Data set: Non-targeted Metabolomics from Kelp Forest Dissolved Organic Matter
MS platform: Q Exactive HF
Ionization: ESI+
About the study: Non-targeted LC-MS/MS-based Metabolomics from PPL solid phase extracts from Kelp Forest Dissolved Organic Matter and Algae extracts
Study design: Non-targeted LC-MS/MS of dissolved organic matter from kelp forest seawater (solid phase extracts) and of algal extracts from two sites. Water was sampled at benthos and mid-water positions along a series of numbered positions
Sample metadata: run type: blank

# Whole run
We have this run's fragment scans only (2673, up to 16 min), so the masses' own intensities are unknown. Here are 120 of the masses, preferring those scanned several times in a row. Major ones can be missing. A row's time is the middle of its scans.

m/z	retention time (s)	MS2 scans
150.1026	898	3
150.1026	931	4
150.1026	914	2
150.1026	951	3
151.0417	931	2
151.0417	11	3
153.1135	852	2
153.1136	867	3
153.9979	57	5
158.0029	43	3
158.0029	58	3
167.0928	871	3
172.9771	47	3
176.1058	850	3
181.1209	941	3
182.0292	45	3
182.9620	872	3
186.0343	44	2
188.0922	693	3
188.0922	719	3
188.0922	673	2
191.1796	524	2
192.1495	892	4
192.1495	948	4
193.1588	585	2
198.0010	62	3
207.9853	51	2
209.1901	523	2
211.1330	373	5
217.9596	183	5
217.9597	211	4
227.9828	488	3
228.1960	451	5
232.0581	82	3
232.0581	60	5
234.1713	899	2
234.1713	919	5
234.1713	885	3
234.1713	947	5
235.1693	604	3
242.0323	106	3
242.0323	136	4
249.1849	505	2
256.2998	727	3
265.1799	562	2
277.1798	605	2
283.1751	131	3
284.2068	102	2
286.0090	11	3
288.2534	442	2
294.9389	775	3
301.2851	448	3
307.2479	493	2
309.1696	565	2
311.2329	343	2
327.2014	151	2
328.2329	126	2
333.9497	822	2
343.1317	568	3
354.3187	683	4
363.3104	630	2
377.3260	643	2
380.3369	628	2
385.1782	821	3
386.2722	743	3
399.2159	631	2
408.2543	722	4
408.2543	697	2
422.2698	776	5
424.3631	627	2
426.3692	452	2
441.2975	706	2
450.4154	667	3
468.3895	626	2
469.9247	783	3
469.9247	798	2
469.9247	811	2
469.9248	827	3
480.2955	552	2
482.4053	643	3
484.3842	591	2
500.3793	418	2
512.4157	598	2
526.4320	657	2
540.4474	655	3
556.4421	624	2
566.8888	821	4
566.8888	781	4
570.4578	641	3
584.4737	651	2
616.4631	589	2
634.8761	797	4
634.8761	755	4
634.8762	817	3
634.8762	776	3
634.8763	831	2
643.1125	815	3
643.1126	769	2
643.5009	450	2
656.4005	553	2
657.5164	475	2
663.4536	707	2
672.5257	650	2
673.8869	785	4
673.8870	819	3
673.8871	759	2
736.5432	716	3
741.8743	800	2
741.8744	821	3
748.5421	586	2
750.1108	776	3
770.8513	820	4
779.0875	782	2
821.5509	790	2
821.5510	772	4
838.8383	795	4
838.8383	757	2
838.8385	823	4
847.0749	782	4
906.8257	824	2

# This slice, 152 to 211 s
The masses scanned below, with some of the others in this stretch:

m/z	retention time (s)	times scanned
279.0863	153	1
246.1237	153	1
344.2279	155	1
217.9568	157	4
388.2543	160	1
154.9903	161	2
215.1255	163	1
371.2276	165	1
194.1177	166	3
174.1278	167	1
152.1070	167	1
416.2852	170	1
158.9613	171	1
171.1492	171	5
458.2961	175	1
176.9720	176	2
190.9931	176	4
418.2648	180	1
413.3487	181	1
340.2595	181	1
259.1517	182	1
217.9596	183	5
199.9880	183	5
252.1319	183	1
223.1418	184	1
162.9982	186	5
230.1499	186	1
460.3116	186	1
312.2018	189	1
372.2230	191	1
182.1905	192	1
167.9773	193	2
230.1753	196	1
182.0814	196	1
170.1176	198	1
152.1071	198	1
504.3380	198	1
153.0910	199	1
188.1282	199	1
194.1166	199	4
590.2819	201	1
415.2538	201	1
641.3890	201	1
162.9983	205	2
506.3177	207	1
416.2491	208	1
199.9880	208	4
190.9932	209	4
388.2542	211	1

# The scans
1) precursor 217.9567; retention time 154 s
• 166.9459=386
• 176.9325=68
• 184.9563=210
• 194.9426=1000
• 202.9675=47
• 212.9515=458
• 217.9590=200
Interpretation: Likely inorganic or metal-containing ion.

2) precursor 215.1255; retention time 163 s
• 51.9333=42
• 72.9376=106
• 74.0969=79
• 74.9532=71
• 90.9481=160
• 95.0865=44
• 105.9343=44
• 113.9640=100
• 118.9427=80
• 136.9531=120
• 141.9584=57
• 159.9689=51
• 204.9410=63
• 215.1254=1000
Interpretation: Ion formula C9H20NaO4+; adduct and structure open. Another ion of the same compound would help confirm this.

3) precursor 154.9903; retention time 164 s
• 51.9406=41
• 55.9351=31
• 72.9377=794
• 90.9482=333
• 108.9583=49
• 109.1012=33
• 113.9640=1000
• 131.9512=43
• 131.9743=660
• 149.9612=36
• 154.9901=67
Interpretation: Likely inorganic or metal-containing ion.

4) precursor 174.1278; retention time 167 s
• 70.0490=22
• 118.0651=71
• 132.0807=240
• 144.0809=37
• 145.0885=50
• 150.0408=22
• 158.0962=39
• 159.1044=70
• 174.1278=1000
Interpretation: [M+H]+ of C12H15N; best candidate, uncertain: 2,2,4-Trimethyl-1,2-dihydroquinoline, CC1=CC(C)(C)Nc2ccccc21. Class: Quinolines and derivatives.
Ranked candidates for C12H15N [M+H]+:
2,2,4-Trimethyl-1,2-dihydroquinoline, CC1=CC(C)(C)Nc2ccccc21 (58%)
other (42%)
Peak assignments:
118.0651 = C8H8N+ loss of C4H8
132.0807 = C9H10N+ loss of C3H6
144.0809 = C10H10N+ loss of C2H6
145.0885 = C10H11N+•
158.0962 = C11H12N+ loss of CH4
159.1044 = C11H13N+•
174.1278 = precursor

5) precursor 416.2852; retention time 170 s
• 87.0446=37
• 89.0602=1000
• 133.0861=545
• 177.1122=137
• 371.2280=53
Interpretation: Ion C18H42NO9+, likely [M+NH4]+ of C18H38O9; structure open. Class: Organooxygen compounds.
Ranked candidates for C18H38O9 [M+NH4]+:
3,6,9,12,15,18,21,24-octaoxahexacosan-1-ol, CCOCCOCCOCCOCCOCCOCCOCCOCCO (41%)
other (59%)
Peak assignments:
89.0602 = C4H9O2+
133.0861 = C6H13O3+
177.1122 = C8H17O4+
371.2280 = C16H35O9+ loss of C2H7N

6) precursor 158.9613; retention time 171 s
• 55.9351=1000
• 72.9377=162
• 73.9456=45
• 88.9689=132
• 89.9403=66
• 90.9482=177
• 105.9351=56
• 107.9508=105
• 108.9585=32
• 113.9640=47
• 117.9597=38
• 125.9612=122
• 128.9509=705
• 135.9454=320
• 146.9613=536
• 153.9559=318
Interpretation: Likely salt cluster ion.

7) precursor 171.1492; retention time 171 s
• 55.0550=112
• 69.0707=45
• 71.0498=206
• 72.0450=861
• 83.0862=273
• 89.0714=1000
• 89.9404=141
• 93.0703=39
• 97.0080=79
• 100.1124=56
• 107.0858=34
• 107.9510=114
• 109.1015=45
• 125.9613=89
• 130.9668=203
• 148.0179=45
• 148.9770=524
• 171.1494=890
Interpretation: Ion C9H19N2O+, likely [M+H]+ of C9H18N2O; structure open.
Ranked candidates for C9H18N2O [M+H]+:
3-Cyclohexyl-1,1-dimethylurea, CN(C)C(=O)NC1CCCCC1 (38%)
other (62%)
Peak assignments:
55.0550 = C4H7+
69.0707 = C5H9+
71.0498 = C4H7O+
72.0450 = C3H6NO+ loss of C6H13N
83.0862 = C6H11+ loss of C3H8N2O
89.0714 = C3H9N2O+ loss of C6H10
100.1124 = C6H14N+ loss of C3H5NO
109.1015 = C8H13+ loss of CH6N2O
171.1494 = precursor

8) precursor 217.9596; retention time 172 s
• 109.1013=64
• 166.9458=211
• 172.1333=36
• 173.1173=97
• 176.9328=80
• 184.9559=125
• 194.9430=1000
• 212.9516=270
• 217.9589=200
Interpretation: Likely inorganic or metal-containing ion.

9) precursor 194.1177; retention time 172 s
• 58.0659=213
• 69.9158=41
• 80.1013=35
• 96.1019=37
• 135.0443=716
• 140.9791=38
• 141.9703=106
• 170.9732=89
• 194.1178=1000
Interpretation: Ion C11H16NO2+, likely [M+H]+ of C11H15NO2; structure open. A better scan would help confirm this.
Ranked candidates for C11H15NO2 [M+H]+:
pentyl pyridine-4-carboxylate, CCCCCOC(=O)c1ccncc1 (10%)
other (90%)
Peak assignments:
58.0659 = C3H8N+
135.0443 = C8H7O2+ loss of C3H9N
194.1178 = precursor

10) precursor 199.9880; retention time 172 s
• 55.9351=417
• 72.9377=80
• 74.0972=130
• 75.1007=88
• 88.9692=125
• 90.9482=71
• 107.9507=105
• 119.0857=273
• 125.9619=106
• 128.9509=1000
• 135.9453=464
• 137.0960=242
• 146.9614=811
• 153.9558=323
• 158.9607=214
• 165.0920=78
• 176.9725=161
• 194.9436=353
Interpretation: Likely inorganic or metal-containing ion.

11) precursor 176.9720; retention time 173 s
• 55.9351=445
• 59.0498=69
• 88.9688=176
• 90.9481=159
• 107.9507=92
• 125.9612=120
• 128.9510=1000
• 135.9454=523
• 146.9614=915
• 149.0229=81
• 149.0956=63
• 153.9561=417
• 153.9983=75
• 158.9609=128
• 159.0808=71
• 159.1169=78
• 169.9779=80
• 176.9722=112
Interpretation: Likely inorganic or metal-containing ion.

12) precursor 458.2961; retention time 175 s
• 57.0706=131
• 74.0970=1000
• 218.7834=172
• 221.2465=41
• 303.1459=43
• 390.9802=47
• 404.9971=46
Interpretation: Fragments with one fitting formula: 74.0970 C4H12N+. Tentative formulas, best first: C20H44NO10+, score 0.24. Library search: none.

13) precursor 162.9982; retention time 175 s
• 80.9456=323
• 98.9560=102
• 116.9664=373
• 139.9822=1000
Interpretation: Likely inorganic or metal-containing ion.

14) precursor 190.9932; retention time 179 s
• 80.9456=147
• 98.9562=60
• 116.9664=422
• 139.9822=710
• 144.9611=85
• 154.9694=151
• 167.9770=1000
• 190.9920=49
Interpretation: Likely inorganic or metal-containing ion.

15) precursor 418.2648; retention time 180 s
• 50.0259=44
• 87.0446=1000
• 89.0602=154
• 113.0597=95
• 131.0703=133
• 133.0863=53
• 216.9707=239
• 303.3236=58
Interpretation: Best ion formula, uncertain: C17H40NO10+.
Peak assignments:
87.0446 = C4H7O2+
89.0602 = C4H9O2+
113.0597 = C6H9O2+
131.0703 = C6H11O3+
133.0863 = C6H13O3+

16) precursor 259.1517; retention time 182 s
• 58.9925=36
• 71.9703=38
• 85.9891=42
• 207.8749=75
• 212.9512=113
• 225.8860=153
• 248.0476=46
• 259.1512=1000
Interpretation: Ion formula C11H24NaO5+; adduct and structure open. Another ion of the same compound would help confirm this.

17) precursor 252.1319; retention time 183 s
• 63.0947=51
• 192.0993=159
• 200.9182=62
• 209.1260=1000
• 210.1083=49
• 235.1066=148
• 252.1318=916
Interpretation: Best ion formula, uncertain: C10H19N3NaO3+.
Peak assignments:
192.0993 = C9H15NNaO2+ loss of CH4N2O
209.1260 = C9H18N2NaO2+ loss of HNCO
235.1066 = C10H16N2NaO3+ loss of NH3
252.1318 = precursor

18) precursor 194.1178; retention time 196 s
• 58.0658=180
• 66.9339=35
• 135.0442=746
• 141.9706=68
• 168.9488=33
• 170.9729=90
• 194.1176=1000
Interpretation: [M]+ of C11H16NO2; best candidate, uncertain: (4-carboxyphenyl)methyl-trimethylazanium, C[N+](C)(C)Cc1ccc(C(=O)O)cc1.
Ranked candidates for C11H16NO2 [M]+:
(4-carboxyphenyl)methyl-trimethylazanium, C[N+](C)(C)Cc1ccc(C(=O)O)cc1 (56%)
(3-carboxyphenyl)methyl-trimethylazanium, C[N+](C)(C)Cc1cccc(C(=O)O)c1 (6%)
other (38%)
Peak assignments:
58.0658 = C3H8N+
135.0442 = C8H7O2+ loss of C3H9N
194.1176 = precursor

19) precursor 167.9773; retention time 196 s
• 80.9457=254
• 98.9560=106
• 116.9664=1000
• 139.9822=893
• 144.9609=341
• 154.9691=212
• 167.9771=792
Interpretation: Likely inorganic or metal-containing ion.

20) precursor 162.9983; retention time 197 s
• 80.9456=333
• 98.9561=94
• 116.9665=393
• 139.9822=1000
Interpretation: Likely inorganic or metal-containing ion.

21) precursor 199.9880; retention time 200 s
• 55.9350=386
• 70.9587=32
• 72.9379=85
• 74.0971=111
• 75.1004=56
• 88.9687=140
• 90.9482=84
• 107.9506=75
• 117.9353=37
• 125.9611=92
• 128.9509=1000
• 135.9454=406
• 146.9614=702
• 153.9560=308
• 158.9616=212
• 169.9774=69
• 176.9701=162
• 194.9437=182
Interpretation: Likely inorganic or metal-containing ion.

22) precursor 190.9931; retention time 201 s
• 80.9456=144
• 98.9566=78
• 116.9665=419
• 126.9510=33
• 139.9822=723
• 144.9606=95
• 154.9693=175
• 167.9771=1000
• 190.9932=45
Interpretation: Likely inorganic or metal-containing ion.

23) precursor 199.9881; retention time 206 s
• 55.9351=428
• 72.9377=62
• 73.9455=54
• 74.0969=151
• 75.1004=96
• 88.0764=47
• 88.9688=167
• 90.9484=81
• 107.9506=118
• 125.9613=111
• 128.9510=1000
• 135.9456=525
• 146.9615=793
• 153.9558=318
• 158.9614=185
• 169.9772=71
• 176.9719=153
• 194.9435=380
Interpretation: Likely inorganic or metal-containing ion.

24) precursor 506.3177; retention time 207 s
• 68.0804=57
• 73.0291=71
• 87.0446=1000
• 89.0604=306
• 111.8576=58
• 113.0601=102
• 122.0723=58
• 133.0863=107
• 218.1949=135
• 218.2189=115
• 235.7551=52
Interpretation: Best ion formula, uncertain: C21H48NO12+.
Ranked candidates for C21H44O12 [M+NH4]+:
OCCOCCOCC(COCCOCCO)(COCCOCCO)COCCOCCO (10%)
COC(O)COCCOCCOCCOCCOCCOCCOCCOCCOCCO (5%)
other (85%)
Peak assignments:
73.0291 = C3H5O2+
87.0446 = C4H7O2+
89.0604 = C4H9O2+
113.0601 = C6H9O2+
133.0863 = C6H13O3+

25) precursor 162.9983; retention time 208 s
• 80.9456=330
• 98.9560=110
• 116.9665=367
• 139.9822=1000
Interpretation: Likely inorganic or metal-containing ion.

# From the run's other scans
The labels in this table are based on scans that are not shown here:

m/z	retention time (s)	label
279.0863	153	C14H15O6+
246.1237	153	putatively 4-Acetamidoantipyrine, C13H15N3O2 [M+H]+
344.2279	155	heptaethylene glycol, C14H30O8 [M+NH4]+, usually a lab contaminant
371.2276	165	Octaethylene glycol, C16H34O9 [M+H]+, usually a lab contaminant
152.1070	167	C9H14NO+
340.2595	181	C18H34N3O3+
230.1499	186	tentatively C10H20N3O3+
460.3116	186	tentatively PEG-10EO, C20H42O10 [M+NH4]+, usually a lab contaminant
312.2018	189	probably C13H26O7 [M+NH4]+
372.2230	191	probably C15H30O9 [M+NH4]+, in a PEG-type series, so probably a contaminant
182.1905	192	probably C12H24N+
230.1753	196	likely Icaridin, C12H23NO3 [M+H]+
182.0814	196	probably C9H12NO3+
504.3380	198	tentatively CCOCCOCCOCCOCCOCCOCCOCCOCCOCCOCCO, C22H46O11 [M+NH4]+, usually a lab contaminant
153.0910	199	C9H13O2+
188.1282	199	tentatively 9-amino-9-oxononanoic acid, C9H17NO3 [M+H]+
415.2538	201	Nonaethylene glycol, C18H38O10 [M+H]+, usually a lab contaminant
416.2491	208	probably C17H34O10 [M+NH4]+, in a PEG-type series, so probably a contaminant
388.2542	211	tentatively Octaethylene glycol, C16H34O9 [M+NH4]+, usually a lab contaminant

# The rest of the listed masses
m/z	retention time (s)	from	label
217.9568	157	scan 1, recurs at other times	probably an inorganic or metal-containing ion (perhaps background, or a peak's tail)
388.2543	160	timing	probably [M+NH4]+ of the molecule that gives 371.2276 (Octaethylene glycol), usually a lab contaminant
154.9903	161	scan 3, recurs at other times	probably an inorganic or metal-containing ion (perhaps background, or a peak's tail)
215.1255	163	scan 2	probably C9H20NaO4+
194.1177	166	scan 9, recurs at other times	probably C11H15NO2 [M+H]+ (perhaps background, or a peak's tail)
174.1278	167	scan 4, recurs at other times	tentatively 2,2,4-Trimethyl-1,2-dihydroquinoline, C12H15N [M+H]+, usually a lab contaminant (perhaps background, or a peak's tail)
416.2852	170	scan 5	probably C18H38O9 [M+NH4]+, in a PEG-type series, so probably a contaminant
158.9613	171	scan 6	probably a salt cluster ion
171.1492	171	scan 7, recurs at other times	probably C9H18N2O [M+H]+ (perhaps background, or a peak's tail)
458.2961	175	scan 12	no label
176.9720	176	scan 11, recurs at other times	probably an inorganic or metal-containing ion (perhaps background, or a peak's tail)
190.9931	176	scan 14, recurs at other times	probably an inorganic or metal-containing ion (perhaps background, or a peak's tail)
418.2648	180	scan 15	tentatively C17H40NO10+
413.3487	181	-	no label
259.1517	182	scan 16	probably C11H24NaO5+
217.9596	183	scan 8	probably an inorganic or metal-containing ion
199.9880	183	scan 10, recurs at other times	probably an inorganic or metal-containing ion (perhaps background, or a peak's tail)
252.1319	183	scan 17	tentatively C10H19N3NaO3+
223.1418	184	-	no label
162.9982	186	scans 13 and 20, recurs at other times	probably an inorganic or metal-containing ion (perhaps background, or a peak's tail)
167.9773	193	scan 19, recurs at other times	probably an inorganic or metal-containing ion (perhaps background, or a peak's tail)
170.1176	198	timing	probably [M+H-H2O]+ of the molecule that gives 188.1282 (tentatively 9-amino-9-oxononanoic acid)
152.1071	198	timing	probably [M+H-2H2O]+ of the molecule that gives 188.1282 (tentatively 9-amino-9-oxononanoic acid)
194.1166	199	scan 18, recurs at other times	tentatively (4-carboxyphenyl)methyl-trimethylazanium, C11H16NO2 [M]+, usually a lab contaminant (perhaps background, or a peak's tail)
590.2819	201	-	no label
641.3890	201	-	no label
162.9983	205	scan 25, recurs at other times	probably an inorganic or metal-containing ion (perhaps background, or a peak's tail)
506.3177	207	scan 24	tentatively C21H48NO12+
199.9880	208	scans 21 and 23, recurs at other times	probably an inorganic or metal-containing ion (perhaps background, or a peak's tail)
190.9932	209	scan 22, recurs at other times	probably an inorganic or metal-containing ion (perhaps background, or a peak's tail)

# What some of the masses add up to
- At 165 s, 2 masses probably come from one molecule, Octaethylene glycol (C16H34O9), usually a lab contaminant: 371.2276 [M+H]+ and 388.2543 [M+NH4]+.
- At 199 s, 3 masses probably come from one molecule, tentatively 9-amino-9-oxononanoic acid (C9H17NO3): 188.1282 [M+H]+, 170.1176 [M+H-H2O]+ and 152.1071 [M+H-2H2O]+.